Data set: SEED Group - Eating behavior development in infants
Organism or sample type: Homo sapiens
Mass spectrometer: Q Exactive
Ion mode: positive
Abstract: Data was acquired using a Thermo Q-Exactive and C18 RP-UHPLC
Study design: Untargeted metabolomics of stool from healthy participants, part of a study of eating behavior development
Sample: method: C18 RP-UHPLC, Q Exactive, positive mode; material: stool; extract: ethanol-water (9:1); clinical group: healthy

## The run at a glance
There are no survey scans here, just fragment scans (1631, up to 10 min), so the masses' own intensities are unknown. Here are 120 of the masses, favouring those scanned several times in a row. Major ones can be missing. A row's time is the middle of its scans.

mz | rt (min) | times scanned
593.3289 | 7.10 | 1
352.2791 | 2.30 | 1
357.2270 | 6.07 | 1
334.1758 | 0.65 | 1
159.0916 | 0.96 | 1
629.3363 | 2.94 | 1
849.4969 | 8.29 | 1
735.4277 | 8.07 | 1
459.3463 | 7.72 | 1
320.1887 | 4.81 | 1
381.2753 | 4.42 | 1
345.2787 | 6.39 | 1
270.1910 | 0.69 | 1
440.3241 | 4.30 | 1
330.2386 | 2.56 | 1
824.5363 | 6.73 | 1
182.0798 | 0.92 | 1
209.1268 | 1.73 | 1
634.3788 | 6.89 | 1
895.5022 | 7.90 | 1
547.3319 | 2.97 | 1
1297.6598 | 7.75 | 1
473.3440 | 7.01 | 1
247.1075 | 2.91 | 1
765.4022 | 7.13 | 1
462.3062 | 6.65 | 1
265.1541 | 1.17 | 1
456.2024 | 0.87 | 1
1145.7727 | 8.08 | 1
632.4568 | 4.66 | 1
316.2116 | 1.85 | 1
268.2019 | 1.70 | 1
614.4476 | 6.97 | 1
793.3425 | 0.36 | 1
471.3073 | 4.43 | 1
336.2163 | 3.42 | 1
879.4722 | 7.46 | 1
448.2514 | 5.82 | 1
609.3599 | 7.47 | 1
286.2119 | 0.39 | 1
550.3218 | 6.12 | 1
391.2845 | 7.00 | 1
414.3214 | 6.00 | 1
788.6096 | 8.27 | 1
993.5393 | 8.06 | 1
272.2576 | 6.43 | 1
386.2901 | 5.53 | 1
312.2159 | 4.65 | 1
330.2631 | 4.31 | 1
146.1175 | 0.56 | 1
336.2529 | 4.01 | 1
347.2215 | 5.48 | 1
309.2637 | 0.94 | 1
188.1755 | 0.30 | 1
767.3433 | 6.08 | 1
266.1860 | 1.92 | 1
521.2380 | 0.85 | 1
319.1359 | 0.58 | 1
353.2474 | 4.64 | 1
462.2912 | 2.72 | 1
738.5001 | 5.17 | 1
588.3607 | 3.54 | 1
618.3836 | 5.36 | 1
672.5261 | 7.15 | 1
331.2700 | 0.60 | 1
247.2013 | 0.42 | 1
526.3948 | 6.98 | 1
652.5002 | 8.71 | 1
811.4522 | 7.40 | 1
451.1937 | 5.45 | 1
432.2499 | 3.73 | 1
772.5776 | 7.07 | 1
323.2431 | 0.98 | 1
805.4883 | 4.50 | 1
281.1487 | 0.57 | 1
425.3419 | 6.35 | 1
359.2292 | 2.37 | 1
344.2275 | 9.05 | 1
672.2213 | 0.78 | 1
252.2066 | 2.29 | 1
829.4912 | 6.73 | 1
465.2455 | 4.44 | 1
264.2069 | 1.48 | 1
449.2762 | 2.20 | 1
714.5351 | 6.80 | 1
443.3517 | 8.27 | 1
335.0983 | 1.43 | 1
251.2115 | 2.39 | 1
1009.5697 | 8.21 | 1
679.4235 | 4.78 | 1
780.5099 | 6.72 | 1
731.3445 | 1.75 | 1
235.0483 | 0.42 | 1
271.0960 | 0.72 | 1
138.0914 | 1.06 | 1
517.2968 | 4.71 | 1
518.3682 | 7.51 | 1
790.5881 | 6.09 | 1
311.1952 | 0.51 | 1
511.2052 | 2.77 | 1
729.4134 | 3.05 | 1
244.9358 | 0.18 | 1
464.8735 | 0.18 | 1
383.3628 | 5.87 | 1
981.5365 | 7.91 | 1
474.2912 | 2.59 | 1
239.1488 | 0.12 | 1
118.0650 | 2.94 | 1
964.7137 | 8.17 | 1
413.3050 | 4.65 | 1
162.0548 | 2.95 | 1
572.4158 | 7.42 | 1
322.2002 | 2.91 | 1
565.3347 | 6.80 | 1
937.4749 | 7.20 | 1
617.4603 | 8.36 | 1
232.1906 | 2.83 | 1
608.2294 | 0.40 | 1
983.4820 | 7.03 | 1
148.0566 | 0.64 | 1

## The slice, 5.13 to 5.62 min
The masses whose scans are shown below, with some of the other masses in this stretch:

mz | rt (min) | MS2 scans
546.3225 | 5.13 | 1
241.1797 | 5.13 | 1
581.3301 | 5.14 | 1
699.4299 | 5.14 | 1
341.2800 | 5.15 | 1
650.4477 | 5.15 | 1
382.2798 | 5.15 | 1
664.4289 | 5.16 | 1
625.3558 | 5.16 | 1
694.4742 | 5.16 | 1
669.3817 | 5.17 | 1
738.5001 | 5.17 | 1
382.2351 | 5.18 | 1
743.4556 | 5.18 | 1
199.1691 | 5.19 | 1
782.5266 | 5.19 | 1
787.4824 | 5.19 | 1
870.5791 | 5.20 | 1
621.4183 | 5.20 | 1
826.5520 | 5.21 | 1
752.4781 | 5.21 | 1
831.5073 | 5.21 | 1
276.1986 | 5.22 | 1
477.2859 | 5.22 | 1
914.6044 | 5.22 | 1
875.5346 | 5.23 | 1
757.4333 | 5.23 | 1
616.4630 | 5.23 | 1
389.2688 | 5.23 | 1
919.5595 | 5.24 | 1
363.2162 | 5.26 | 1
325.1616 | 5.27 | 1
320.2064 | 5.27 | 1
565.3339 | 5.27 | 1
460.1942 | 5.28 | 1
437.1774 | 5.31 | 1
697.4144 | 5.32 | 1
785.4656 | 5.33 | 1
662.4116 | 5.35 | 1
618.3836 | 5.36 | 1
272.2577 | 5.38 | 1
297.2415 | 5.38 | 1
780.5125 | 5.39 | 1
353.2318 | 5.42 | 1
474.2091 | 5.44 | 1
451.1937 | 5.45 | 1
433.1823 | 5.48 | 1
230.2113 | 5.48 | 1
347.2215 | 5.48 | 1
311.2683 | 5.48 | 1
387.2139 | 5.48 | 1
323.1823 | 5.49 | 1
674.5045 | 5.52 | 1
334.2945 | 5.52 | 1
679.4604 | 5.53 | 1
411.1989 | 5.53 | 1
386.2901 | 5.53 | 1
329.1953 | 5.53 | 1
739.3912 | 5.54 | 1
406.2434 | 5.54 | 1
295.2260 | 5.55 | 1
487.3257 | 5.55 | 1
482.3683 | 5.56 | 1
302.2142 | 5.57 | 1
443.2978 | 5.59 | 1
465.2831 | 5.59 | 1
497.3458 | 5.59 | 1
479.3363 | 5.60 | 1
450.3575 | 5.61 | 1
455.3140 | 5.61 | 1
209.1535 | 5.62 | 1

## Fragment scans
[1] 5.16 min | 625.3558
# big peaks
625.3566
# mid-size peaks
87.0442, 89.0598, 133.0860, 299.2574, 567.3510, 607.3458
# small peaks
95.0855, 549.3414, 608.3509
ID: Best ion formula, uncertain: C31H54NaO11+. Another ion of the same compound would help confirm this. Estimated probability 0.73.
Peaks:
87.0442 C4H7O2+
89.0598 C4H9O2+
95.0855 C7H11+
299.2574 C18H35O3+
607.3458 C31H52NaO10+ (loss of H2O)
625.3566 C31H54NaO11+ (precursor)

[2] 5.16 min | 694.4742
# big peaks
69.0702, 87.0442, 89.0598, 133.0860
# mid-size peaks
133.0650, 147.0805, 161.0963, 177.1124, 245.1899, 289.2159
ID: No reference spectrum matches. Formula candidates: C35H68NO12+ 0.38. By mass alone: 89.0598 C4H9O2+, 87.0442 C4H7O2+, 69.0702 C5H9+.

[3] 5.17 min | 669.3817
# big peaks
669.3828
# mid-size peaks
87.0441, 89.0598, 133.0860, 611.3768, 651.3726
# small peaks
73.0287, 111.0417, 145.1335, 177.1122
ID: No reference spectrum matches. No confident formula. Neutral losses: H2O to 651.3726. By mass alone: 89.0598 C4H9O2+, 87.0441 C4H7O2+, 73.0287 C3H5O2+.

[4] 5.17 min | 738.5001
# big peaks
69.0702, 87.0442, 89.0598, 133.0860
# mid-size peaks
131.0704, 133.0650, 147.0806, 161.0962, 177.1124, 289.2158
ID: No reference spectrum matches. Formula candidates: C37H72NO13+ 0.43. By mass alone: 131.0704 C6H11O3+, 89.0598 C4H9O2+, 87.0442 C4H7O2+, 69.0702 C5H9+.

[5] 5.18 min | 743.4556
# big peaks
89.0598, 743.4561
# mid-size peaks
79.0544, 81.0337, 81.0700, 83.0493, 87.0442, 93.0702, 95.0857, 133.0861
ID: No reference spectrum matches. No confident formula. By mass alone: 95.0857 C7H11+, 93.0702 C7H9+, 89.0598 C4H9O2+, 87.0442 C4H7O2+, 83.0493 C5H7O+, 81.0700 C6H9+, 81.0337 C5H5O+, 79.0544 C6H7+.

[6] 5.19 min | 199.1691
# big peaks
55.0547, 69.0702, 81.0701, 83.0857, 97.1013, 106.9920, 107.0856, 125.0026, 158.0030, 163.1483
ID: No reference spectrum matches. No confident formula. Neutral losses: 2 H2O to 163.1483. By mass alone: 97.1013 C7H13+, 83.0857 C6H11+, 81.0701 C6H9+, 69.0702 C5H9+, 55.0547 C4H7+.

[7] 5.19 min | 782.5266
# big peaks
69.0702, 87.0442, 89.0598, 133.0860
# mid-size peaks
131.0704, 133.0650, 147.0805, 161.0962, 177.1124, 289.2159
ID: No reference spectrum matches. No confident formula. By mass alone: 131.0704 C6H11O3+, 89.0598 C4H9O2+, 87.0442 C4H7O2+, 69.0702 C5H9+.

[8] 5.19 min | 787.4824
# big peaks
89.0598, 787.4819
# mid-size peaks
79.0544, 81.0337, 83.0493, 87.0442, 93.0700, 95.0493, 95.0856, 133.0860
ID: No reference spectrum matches. No confident formula. By mass alone: 95.0856 C7H11+, 95.0493 C6H7O+, 93.0700 C7H9+, 89.0598 C4H9O2+, 87.0442 C4H7O2+, 83.0493 C5H7O+, 81.0337 C5H5O+, 79.0544 C6H7+.

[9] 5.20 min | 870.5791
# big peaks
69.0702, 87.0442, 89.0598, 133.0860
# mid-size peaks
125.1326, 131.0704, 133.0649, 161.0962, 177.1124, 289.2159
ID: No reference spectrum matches. No confident formula. By mass alone: 131.0704 C6H11O3+, 125.1326 C9H17+, 89.0598 C4H9O2+, 87.0442 C4H7O2+, 69.0702 C5H9+.

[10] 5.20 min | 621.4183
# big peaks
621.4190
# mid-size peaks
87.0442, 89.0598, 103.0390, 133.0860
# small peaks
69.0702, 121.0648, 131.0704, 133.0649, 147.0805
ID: [M+Na]+ of C30H62O11; best candidate, uncertain: PPG (10), CC(O)COC(C)COC(C)COC(C)COC(C)COC(C)COC(C)COC(C)COC(C)COC(C)CO. Estimated probability 0.51. Class: Organooxygen compounds. Another ion of the same compound would help confirm this.
Peaks:
69.0702 C5H9+
87.0442 C4H7O2+
89.0598 C4H9O2+
103.0390 C4H7O3+
121.0648 C8H9O+
131.0704 C6H11O3+
133.0649 C9H9O+
147.0805 C10H11O+
621.4190 C30H62NaO11+ (precursor)

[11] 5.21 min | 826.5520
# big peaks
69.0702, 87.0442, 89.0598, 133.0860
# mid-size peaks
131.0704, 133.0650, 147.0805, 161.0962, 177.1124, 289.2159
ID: Ion C41H80NO15+, likely [M+NH4]+ of C41H76O15; structure open. Estimated probability 0.85.
Peaks:
69.0702 C5H9+
87.0442 C4H7O2+
89.0598 C4H9O2+
131.0704 C6H11O3+
133.0650 C9H9O+
147.0805 C10H11O+
161.0962 C11H13O+
177.1124 C8H17O4+
289.2159 C19H29O2+

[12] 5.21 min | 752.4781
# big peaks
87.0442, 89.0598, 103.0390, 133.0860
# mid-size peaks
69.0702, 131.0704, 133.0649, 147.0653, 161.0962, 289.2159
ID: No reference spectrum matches. Formula candidates: C37H70NO14+ 0.41. By mass alone: 131.0704 C6H11O3+, 103.0390 C4H7O3+, 89.0598 C4H9O2+, 87.0442 C4H7O2+, 69.0702 C5H9+.

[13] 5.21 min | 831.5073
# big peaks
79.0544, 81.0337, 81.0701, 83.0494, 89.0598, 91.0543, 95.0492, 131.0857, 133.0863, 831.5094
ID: Appears at about the same time as scan 11, and the two masses fit one molecule, C41H76O15, as [M+NH4]+ there and [M+Na]+ here. That would make the ion C41H76NaO15+.
Peaks:
79.0544 C6H7+
81.0337 C5H5O+
81.0701 C6H9+
83.0494 C5H7O+
89.0598 C4H9O2+
91.0543 C7H7+
95.0492 C6H7O+
131.0857 C10H11+
831.5094 C41H76NaO15+ (precursor)

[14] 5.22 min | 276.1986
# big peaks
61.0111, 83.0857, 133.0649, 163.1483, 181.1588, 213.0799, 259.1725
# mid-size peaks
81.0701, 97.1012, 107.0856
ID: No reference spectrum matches. Formula candidates: C14H30NO2S+ 0.82. The first would be C14H29NO2S as [M+H]+. If C14H30NO2S+: assigned ions: 259.1725 C14H27O2S+, 181.1588 C12H21O+, 163.1483 C12H19+, 107.0856 C8H11+, 97.1012 C7H13+, 83.0857 C6H11+, 81.0701 C6H9+, 61.0111 C2H5S+. Neutral losses: NH3 to 259.1725.

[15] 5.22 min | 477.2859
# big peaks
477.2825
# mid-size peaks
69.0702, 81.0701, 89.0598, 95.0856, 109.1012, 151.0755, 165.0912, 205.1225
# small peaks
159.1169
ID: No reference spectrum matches. Formula candidates: C27H41O7+ 0.27. By mass alone: 159.1169 C12H15+, 109.1012 C8H13+, 95.0856 C7H11+, 89.0598 C4H9O2+, 81.0701 C6H9+, 69.0702 C5H9+.

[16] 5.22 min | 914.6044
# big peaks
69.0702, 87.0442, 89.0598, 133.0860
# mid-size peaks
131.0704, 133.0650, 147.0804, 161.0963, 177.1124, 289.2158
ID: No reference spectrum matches. No confident formula. By mass alone: 131.0704 C6H11O3+, 89.0598 C4H9O2+, 87.0442 C4H7O2+, 69.0702 C5H9+.

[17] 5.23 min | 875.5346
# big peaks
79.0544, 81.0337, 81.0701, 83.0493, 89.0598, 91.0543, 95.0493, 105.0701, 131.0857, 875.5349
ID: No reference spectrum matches. No confident formula. By mass alone: 131.0857 C10H11+, 105.0701 C8H9+, 95.0493 C6H7O+, 91.0543 C7H7+, 89.0598 C4H9O2+, 83.0493 C5H7O+, 81.0701 C6H9+, 81.0337 C5H5O+, 79.0544 C6H7+.

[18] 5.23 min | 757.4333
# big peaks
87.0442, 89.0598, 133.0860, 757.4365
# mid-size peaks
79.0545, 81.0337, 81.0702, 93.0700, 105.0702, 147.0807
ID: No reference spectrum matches. Formula candidates: C34H65N2O16+ 0.09. By mass alone: 105.0702 C8H9+, 93.0700 C7H9+, 89.0598 C4H9O2+, 87.0442 C4H7O2+, 81.0702 C6H9+, 81.0337 C5H5O+, 79.0545 C6H7+.

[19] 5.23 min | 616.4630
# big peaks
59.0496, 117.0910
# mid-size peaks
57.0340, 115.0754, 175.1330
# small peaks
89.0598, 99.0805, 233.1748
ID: Comes out with scan 10, and together they fit one molecule, C30H62O11, as [M+Na]+ there and [M+NH4]+ here. Likely PPG (10), CC(O)COC(C)COC(C)COC(C)COC(C)COC(C)COC(C)COC(C)COC(C)COC(C)CO (C30H62O11, [M+NH4]+). Estimated probability 0.81.
Candidates for C30H62O11 [M+NH4]+, with the chance of each:
PPG (10), CC(O)COC(C)COC(C)COC(C)COC(C)COC(C)COC(C)COC(C)COC(C)COC(C)CO 0.81
CC(O)COC(C)COC(C)COC(C)COC(C)COCC(C)OCC(C)OCC(C)OCC(C)OCC(C)O 0.06
something else 0.13
Peaks:
57.0340 C3H5O+
59.0496 C3H7O+
115.0754 C6H11O2+
117.0910 C6H13O2+
175.1330 C9H19O3+
233.1748 C12H25O4+

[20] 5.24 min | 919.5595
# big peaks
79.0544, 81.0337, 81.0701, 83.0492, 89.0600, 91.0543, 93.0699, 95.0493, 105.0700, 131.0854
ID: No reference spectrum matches. No confident formula. By mass alone: 131.0854 C10H11+, 105.0700 C8H9+, 95.0493 C6H7O+, 93.0699 C7H9+, 91.0543 C7H7+, 89.0600 C4H9O2+, 83.0492 C5H7O+, 81.0701 C6H9+, 81.0337 C5H5O+, 79.0544 C6H7+.

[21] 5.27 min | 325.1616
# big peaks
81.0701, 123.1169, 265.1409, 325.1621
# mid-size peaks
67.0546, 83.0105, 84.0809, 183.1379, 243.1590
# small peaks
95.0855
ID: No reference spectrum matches. No confident formula. Neutral losses: C2H4O2 to 265.1409. By mass alone: 123.1169 C9H15+, 84.0809 C5H10N+, 81.0701 C6H9+, 67.0546 C5H7+.

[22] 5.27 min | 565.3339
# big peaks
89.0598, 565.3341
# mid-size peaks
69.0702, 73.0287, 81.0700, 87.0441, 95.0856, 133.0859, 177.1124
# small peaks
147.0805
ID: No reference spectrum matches. No confident formula. By mass alone: 95.0856 C7H11+, 89.0598 C4H9O2+, 87.0441 C4H7O2+, 81.0700 C6H9+, 73.0287 C3H5O2+, 69.0702 C5H9+.

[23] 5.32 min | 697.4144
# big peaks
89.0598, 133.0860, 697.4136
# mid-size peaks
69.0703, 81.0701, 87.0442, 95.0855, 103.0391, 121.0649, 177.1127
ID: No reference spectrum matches. No confident formula. By mass alone: 121.0649 C8H9O+, 103.0391 C4H7O3+, 95.0855 C7H11+, 89.0598 C4H9O2+, 87.0442 C4H7O2+, 81.0701 C6H9+, 69.0703 C5H9+.

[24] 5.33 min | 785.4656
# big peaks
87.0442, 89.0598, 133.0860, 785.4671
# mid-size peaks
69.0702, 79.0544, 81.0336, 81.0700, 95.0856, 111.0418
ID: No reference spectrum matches. No confident formula. By mass alone: 95.0856 C7H11+, 89.0598 C4H9O2+, 87.0442 C4H7O2+, 81.0700 C6H9+, 81.0336 C5H5O+, 79.0544 C6H7+, 69.0702 C5H9+.

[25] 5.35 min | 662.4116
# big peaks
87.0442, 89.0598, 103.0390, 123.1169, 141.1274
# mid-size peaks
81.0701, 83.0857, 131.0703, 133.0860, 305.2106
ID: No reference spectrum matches. Formula candidates: C33H60NO12+ 0.42. By mass alone: 123.1169 C9H15+, 103.0390 C4H7O3+, 89.0598 C4H9O2+, 87.0442 C4H7O2+, 83.0857 C6H11+, 81.0701 C6H9+.

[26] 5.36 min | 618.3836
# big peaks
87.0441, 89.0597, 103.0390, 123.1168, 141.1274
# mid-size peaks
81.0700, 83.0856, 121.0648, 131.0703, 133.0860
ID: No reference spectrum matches. Formula candidates: C31H56NO11+ 0.58. If C31H56NO11+: assigned ions: 141.1274 C9H17O+, 131.0703 C6H11O3+, 123.1168 C9H15+, 121.0648 C8H9O+, 103.0390 C4H7O3+, 89.0597 C4H9O2+, 87.0441 C4H7O2+, 83.0856 C6H11+, 81.0700 C6H9+.

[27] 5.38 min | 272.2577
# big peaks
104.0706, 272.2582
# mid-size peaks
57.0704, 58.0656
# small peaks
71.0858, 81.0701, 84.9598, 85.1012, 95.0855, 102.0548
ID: [M+H]+ of C16H33NO2; probably 2-(Dodecyldimethylammonio)acetate, CCCCCCCCCCCC[N+](C)(C)CC(=O)[O-] or a near isomer. Estimated probability 0.82.
Peaks:
57.0704 C4H9+
58.0656 C3H8N+
71.0858 C5H11+
85.1012 C6H13+
95.0855 C7H11+
104.0706 C4H10NO2+
272.2582 C16H34NO2+ (precursor)

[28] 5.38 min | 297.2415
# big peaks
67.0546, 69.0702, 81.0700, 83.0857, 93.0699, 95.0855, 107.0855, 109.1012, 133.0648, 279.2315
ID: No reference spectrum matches. No confident formula. Neutral losses: H2O to 279.2315. By mass alone: 109.1012 C8H13+, 107.0855 C8H11+, 95.0855 C7H11+, 93.0699 C7H9+, 83.0857 C6H11+, 81.0700 C6H9+, 69.0702 C5H9+, 67.0546 C5H7+.

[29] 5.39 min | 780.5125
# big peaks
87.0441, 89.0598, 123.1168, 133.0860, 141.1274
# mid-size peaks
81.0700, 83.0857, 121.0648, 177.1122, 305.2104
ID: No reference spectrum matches. No confident formula. By mass alone: 123.1168 C9H15+, 89.0598 C4H9O2+, 87.0441 C4H7O2+, 83.0857 C6H11+, 81.0700 C6H9+.

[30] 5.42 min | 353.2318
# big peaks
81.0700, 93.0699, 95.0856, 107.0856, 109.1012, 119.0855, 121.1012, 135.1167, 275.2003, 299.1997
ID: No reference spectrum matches. No confident formula. Neutral losses: 3 H2O to 299.1997. By mass alone: 135.1167 C10H15+, 119.0855 C9H11+, 109.1012 C8H13+, 107.0856 C8H11+, 95.0856 C7H11+, 93.0699 C7H9+, 81.0700 C6H9+.

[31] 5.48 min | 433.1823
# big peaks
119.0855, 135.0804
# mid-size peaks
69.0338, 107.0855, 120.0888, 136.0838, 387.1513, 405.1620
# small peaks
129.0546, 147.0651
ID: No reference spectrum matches. Formula candidates: C18H29N2O10+ 0.15. By mass alone: 119.0855 C9H11+, 107.0855 C8H11+, 69.0338 C4H5O+.

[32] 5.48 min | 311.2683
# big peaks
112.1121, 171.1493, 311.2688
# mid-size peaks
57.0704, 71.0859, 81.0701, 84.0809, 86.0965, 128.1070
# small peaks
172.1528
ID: Best ion formula, uncertain: C18H35N2O2+. Estimated probability 0.61.
Peaks:
57.0704 C4H9+
71.0859 C5H11+
81.0701 C6H9+
84.0809 C5H10N+
86.0965 C5H12N+
112.1121 C7H14N+
128.1070 C7H14NO+
171.1493 C9H19N2O+
311.2688 C18H35N2O2+ (precursor)

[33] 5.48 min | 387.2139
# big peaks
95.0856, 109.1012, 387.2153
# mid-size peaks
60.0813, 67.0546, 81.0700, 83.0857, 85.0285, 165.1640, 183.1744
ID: Best ion formula, uncertain: C21H32NaO5+. Estimated probability 0.63.
Peaks:
67.0546 C5H7+
81.0700 C6H9+
83.0857 C6H11+
85.0285 C4H5O2+
95.0856 C7H11+
109.1012 C8H13+
165.1640 C12H21+
183.1744 C12H23O+
387.2153 C21H32NaO5+ (precursor)

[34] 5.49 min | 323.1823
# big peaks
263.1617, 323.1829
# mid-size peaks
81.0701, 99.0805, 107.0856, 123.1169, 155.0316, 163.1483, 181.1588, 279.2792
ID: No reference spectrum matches. No confident formula. Neutral losses: C2H4O2 to 263.1617. By mass alone: 163.1483 C12H19+, 123.1169 C9H15+, 107.0856 C8H11+, 99.0805 C6H11O+, 81.0701 C6H9+.

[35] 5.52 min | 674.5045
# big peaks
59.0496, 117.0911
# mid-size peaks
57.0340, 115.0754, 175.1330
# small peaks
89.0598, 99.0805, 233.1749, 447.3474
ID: Best structure, with high confidence: PPG (11), CC(O)COC(C)COC(C)COC(C)COC(C)COC(C)COC(C)COC(C)COC(C)COC(C)COC(C)CO (C33H68O12, [M+NH4]+). Estimated probability 0.94.
Candidates for C33H68O12 [M+NH4]+, with the chance of each:
PPG (11), CC(O)COC(C)COC(C)COC(C)COC(C)COC(C)COC(C)COC(C)COC(C)COC(C)COC(C)CO 0.94
something else 0.06
Peaks:
57.0340 C3H5O+
59.0496 C3H7O+
115.0754 C6H11O2+
117.0911 C6H13O2+
175.1330 C9H19O3+
233.1749 C12H25O4+

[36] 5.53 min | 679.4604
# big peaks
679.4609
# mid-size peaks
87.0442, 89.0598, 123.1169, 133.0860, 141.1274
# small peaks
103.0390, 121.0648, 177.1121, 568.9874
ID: Comes out with scan 35, and together they fit one molecule, C33H68O12, as [M+NH4]+ there and [M+Na]+ here. [M+Na]+ of C33H68O12; best candidate, uncertain: PPG (11), CC(O)COC(C)COC(C)COC(C)COC(C)COC(C)COC(C)COC(C)COC(C)COC(C)COC(C)CO. Another ion of the same compound would help confirm this. Estimated probability 0.55.
Peaks:
87.0442 C4H7O2+
89.0598 C4H9O2+
103.0390 C4H7O3+
121.0648 C8H9O+
123.1169 C9H15+
141.1274 C9H17O+
177.1121 C8H17O4+
679.4609 C33H68NaO12+ (precursor)

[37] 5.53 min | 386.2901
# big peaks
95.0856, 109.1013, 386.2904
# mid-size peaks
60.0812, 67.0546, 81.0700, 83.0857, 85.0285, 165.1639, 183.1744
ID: Ion C21H40NO5+, likely [M+H]+ of C21H39NO5; structure open. Estimated probability 0.84.
Peaks:
60.0812 C3H10N+
67.0546 C5H7+
81.0700 C6H9+
83.0857 C6H11+
85.0285 C4H5O2+
95.0856 C7H11+
109.1013 C8H13+
165.1639 C12H21+
183.1744 C12H23O+
386.2904 C21H40NO5+ (precursor)

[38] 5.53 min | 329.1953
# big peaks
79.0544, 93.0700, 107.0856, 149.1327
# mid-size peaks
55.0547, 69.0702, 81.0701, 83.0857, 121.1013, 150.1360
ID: Ion C17H29O6+, likely [M+H]+ of C17H28O6; structure open. Estimated probability 0.88.
Peaks:
55.0547 C4H7+
69.0702 C5H9+
79.0544 C6H7+
81.0701 C6H9+
83.0857 C6H11+
93.0700 C7H9+
107.0856 C8H11+
149.1327 C11H17+

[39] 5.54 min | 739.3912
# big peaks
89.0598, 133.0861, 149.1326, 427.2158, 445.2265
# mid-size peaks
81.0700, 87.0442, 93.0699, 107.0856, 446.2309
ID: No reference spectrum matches. Formula candidates: C38H59O14+ 0.28. By mass alone: 149.1326 C11H17+, 107.0856 C8H11+, 93.0699 C7H9+, 89.0598 C4H9O2+, 87.0442 C4H7O2+, 81.0700 C6H9+.

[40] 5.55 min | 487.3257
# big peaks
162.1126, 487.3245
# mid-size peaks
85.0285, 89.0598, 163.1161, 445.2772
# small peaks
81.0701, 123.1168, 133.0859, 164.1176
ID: Best ion formula, uncertain: C24H48NaO8+. Another ion of the same compound would help confirm this.

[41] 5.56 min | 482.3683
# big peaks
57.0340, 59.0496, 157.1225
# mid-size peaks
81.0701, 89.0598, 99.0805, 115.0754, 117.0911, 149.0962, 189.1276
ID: Ion C24H52NO8+, likely [M+NH4]+ of C24H48O8; structure open. Estimated probability 0.86.
Candidates for C24H48O8 [M+NH4]+, with the chance of each:
C=CCOCC(C)OCC(C)OCC(C)OCC(C)OCC(C)OCC(C)OCC(C)O (in silico) 0.10
1,5,9,13,17,21,25,29-octaoxacyclodotriacontane, C1COCCCOCCCOCCCOCCCOCCCOCCCOCCCOC1 0.08
something else 0.82
Peaks:
57.0340 C3H5O+
59.0496 C3H7O+
81.0701 C6H9+
89.0598 C4H9O2+
99.0805 C6H11O+
115.0754 C6H11O2+
117.0911 C6H13O2+
149.0962 C10H13O+
157.1225 C9H17O2+
189.1276 C13H17O+

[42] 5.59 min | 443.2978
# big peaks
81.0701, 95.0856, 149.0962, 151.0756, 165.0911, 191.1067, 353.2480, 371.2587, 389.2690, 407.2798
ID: Best ion formula, uncertain: C24H43O7+. This scan alone may not settle the call. Estimated probability 0.80.
Candidates for C24H42O7 [M+H]+, with the chance of each:
Ascorbyl stearate, CCCCCCCCCCCCCCCCCC(=O)OCC(O)C1OC(=O)C(O)=C1O 0.19
something else 0.81
Peaks:
81.0701 C6H9+
95.0856 C7H11+
149.0962 C10H13O+
151.0756 C9H11O2+
165.0911 C10H13O2+
191.1067 C12H15O2+
353.2480 C24H33O2+
371.2587 C24H35O3+
389.2690 C24H37O4+ (loss of 3 H2O)
407.2798 C24H39O5+ (loss of 2 H2O)

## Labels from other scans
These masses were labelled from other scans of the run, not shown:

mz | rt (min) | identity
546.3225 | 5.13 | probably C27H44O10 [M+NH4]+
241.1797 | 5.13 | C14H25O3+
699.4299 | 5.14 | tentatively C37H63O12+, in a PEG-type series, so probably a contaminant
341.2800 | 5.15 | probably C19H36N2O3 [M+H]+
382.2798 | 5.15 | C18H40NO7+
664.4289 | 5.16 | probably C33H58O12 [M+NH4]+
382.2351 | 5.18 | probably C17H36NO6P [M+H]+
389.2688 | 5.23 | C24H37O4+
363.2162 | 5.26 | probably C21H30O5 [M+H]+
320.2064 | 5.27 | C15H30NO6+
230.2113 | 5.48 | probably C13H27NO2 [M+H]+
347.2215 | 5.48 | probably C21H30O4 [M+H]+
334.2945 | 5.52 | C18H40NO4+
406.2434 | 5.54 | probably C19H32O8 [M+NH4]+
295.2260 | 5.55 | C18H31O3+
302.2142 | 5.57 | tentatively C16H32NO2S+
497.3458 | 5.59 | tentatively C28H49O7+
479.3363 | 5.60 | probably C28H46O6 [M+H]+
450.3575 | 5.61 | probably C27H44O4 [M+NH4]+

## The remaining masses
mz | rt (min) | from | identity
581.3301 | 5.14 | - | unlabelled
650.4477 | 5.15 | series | probably an ethoxylated polymer, one of a series 44.026 Da apart in neutral mass
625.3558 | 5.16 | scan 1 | tentatively C31H54NaO11+
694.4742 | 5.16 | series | probably an ethoxylated polymer, one of a series 44.026 Da apart in neutral mass
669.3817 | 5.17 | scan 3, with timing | probably [M+Na]+ of the molecule that gives 664.4289 (C33H58O12)
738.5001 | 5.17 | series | probably an ethoxylated polymer, one of a series 44.026 Da apart in neutral mass
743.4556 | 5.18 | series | probably an ethoxylated polymer, one of a series 44.026 Da apart in neutral mass
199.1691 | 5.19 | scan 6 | unlabelled
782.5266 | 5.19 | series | probably an ethoxylated polymer, one of a series 44.026 Da apart in neutral mass
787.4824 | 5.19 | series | probably an ethoxylated polymer, one of a series 44.026 Da apart in neutral mass
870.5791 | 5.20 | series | probably an ethoxylated polymer, one of a series 44.026 Da apart in neutral mass
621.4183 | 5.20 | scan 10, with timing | probably [M+Na]+ of the molecule that gives 616.4630 (likely PPG (10)), usually a lab contaminant
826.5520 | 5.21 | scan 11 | probably C41H76O15 [M+NH4]+, in a PEG-type series, so probably a contaminant
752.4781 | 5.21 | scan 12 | unlabelled
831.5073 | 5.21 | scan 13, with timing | probably [M+Na]+ of the molecule that gives 826.5520 (C41H76O15), in a PEG-type series, so probably a contaminant
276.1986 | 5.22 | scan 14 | unlabelled
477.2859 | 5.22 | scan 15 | unlabelled
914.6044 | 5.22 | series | probably an ethoxylated polymer, one of a series 44.026 Da apart in neutral mass
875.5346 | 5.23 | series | probably an ethoxylated polymer, one of a series 44.026 Da apart in neutral mass
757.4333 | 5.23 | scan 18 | unlabelled
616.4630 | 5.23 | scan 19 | likely PPG (10), C30H62O11 [M+NH4]+, usually a lab contaminant
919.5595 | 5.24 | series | probably an ethoxylated polymer, one of a series 44.026 Da apart in neutral mass
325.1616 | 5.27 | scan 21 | unlabelled
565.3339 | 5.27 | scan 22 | unlabelled
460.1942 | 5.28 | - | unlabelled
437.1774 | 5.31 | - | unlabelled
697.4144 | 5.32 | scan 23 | unlabelled
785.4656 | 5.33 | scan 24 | unlabelled
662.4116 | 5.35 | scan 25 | unlabelled
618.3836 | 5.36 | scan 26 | unlabelled
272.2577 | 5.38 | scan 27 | likely 2-(Dodecyldimethylammonio)acetate or an isomer, C16H33NO2 [M+H]+, usually a lab contaminant
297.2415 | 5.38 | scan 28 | unlabelled
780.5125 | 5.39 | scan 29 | unlabelled
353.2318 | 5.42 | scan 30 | unlabelled
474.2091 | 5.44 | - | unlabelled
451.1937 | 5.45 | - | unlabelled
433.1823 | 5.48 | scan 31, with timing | probably [M+2Na-H]+ of the molecule that gives 406.2434 (C19H32O8)
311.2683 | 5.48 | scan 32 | tentatively C18H35N2O2+
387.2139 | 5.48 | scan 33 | tentatively C21H32NaO5+
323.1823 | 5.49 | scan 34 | unlabelled
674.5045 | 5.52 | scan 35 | PPG (11), C33H68O12 [M+NH4]+, usually a lab contaminant
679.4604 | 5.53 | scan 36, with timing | probably [M+Na]+ of the molecule that gives 674.5045 (PPG (11)), usually a lab contaminant
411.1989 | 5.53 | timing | probably [M+Na]+ of the molecule that gives 406.2434 (C19H32O8)
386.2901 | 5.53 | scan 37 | probably C21H39NO5 [M+H]+
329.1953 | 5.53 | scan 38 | probably C17H28O6 [M+H]+
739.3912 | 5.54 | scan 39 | unlabelled
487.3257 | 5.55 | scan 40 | tentatively C24H48NaO8+
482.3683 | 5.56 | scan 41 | probably C24H48O8 [M+NH4]+
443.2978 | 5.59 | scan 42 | tentatively C24H43O7+
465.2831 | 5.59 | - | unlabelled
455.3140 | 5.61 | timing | probably [M+Na]+ of the molecule that gives 450.3575 (C27H44O4)
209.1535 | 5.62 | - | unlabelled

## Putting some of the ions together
- At 5.16 min, 2 masses probably come from one molecule, C33H58O12: 664.4289 [M+NH4]+ and 669.3817 [M+Na]+.
- At 5.21 min, 2 masses probably come from one molecule, C41H76O15, in a PEG-type series, so probably a contaminant: 826.5520 [M+NH4]+ and 831.5073 [M+Na]+.
- At 5.23 min, 2 masses probably come from one molecule, likely PPG (10) (C30H62O11), usually a lab contaminant: 616.4630 [M+NH4]+ and 621.4183 [M+Na]+.
- At 5.52 min, 2 masses probably come from one molecule, PPG (11) (C33H68O12), usually a lab contaminant: 674.5045 [M+NH4]+ and 679.4604 [M+Na]+.
- At 5.54 min, 3 masses probably come from one molecule, C19H32O8: 406.2434 [M+NH4]+, 411.1989 [M+Na]+ and 433.1823 [M+2Na-H]+.
- At 5.61 min, 2 masses probably come from one molecule, C27H44O4: 450.3575 [M+NH4]+ and 455.3140 [M+Na]+.